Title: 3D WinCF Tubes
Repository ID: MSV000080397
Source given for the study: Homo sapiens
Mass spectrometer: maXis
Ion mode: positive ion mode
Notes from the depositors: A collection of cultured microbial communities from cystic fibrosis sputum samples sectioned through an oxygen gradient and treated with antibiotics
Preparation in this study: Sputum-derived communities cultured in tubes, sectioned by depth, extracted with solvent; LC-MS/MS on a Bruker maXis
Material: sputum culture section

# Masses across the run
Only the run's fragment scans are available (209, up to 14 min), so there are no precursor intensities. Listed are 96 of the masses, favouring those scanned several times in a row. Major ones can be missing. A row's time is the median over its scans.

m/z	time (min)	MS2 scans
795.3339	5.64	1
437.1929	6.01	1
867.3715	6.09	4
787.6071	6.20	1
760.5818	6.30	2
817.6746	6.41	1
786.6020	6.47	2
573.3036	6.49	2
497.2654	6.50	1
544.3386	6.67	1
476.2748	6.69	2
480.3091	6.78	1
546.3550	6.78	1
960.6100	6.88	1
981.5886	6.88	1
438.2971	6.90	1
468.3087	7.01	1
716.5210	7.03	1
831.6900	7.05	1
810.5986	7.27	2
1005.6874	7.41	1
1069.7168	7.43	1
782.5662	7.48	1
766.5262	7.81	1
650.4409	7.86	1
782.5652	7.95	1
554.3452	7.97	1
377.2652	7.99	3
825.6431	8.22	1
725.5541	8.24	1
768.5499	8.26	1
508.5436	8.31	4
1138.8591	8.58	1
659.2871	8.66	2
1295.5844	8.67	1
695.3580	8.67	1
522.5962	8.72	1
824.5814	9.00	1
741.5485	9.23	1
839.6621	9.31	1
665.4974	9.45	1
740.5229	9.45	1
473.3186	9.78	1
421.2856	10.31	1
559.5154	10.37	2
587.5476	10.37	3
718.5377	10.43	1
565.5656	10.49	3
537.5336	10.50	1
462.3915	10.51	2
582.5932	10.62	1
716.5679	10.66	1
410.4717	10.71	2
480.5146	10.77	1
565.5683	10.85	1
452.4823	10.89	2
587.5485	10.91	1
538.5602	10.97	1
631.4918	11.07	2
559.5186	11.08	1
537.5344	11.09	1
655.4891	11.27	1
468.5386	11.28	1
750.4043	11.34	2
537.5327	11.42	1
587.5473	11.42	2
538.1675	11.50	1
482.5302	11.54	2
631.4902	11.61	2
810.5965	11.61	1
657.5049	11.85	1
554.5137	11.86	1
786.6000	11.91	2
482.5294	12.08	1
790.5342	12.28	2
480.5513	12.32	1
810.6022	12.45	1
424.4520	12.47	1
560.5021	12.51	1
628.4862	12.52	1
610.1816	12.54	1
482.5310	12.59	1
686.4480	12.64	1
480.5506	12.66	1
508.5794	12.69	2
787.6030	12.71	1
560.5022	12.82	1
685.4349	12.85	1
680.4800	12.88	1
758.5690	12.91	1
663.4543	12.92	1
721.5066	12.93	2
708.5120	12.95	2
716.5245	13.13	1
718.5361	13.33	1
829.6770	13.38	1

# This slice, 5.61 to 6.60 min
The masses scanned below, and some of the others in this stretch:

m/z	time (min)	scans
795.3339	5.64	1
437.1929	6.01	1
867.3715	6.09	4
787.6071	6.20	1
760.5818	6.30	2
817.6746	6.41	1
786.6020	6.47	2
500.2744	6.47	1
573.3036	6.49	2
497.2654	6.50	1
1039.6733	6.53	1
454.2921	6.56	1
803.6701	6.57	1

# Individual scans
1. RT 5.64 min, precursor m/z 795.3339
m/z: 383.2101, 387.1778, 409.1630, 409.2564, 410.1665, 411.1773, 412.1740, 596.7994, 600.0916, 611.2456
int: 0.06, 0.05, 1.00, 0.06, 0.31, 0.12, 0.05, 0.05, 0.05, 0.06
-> Best ion formula, uncertain: C44H52NaO12+. Another ion of the same compound would help confirm this.

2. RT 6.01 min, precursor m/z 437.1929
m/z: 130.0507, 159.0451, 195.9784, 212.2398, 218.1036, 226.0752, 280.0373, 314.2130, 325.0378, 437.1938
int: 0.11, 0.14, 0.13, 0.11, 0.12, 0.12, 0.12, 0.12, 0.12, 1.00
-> Best ion formula, uncertain: C24H30NaO6+. A better scan would help confirm this.

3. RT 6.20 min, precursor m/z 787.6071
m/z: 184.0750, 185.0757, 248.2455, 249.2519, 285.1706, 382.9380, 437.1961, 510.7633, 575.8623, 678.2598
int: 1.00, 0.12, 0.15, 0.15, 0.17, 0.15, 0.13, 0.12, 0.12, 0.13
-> Best ion formula, uncertain: C44H85NO8P+. What was isolated is the M+1 isotope of that ion.

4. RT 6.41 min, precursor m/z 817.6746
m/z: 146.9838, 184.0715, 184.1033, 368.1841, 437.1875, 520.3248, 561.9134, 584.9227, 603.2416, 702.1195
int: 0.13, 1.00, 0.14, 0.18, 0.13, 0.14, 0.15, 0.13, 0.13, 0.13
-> Best ion formula, uncertain: C46H94N2O7P+. A better scan would help confirm this.

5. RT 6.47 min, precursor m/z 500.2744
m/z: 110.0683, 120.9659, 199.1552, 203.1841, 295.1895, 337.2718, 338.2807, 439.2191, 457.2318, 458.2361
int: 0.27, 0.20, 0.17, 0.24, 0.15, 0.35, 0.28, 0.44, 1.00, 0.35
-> Tentatively the lipid LPE 18:2 (C23H44NO7P, [M+Na]+).
Peak assignments: 439.2191 C21H37NaO6P+ (C2H7NO lost); 457.2318 C21H39NaO7P+ (C2H5N lost)

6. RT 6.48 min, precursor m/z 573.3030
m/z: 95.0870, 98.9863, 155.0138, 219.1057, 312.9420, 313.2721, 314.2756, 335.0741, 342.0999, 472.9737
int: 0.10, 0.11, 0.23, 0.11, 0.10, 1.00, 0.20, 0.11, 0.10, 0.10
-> Likely the lipid LPI 16:0 (C25H49O12P, [M+H]+).
Peak assignments: 313.2721 C19H37O3+; 335.0741 C9H20O11P+

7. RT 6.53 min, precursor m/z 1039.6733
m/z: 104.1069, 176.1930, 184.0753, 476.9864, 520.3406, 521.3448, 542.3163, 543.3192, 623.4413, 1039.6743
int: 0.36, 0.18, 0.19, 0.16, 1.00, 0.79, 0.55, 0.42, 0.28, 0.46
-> Best ion formula, uncertain: C52H101N2O14P2+. Another ion of the same compound would help confirm this. Some main peaks are unassigned, so the spectrum may be mixed.

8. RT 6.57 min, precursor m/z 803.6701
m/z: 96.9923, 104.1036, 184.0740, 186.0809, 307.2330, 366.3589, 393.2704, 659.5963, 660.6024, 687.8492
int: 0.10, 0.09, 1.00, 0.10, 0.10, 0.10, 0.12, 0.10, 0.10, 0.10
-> Best ion formula, uncertain: C45H92N2O7P+.
Peak assignments: 96.9923 C4HO3+; 660.6024 C39H83NO4P+

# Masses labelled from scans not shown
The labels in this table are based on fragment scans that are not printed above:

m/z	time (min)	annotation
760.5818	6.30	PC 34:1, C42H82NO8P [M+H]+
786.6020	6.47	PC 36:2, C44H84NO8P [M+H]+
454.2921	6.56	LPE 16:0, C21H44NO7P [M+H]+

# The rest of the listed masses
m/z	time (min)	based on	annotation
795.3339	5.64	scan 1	tentatively C44H52NaO12+
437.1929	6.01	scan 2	tentatively C24H30NaO6+
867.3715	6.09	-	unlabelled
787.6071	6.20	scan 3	perhaps an isotope peak of C44H85NO8P+
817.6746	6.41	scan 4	tentatively C46H94N2O7P+
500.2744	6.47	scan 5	tentatively LPE 18:2, C23H44NO7P [M+Na]+
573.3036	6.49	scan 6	likely LPI 16:0, C25H49O12P [M+H]+
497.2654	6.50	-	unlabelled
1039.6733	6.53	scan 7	tentatively C52H101N2O14P2+ (the spectrum may be mixed)
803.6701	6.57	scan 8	tentatively C45H92N2O7P+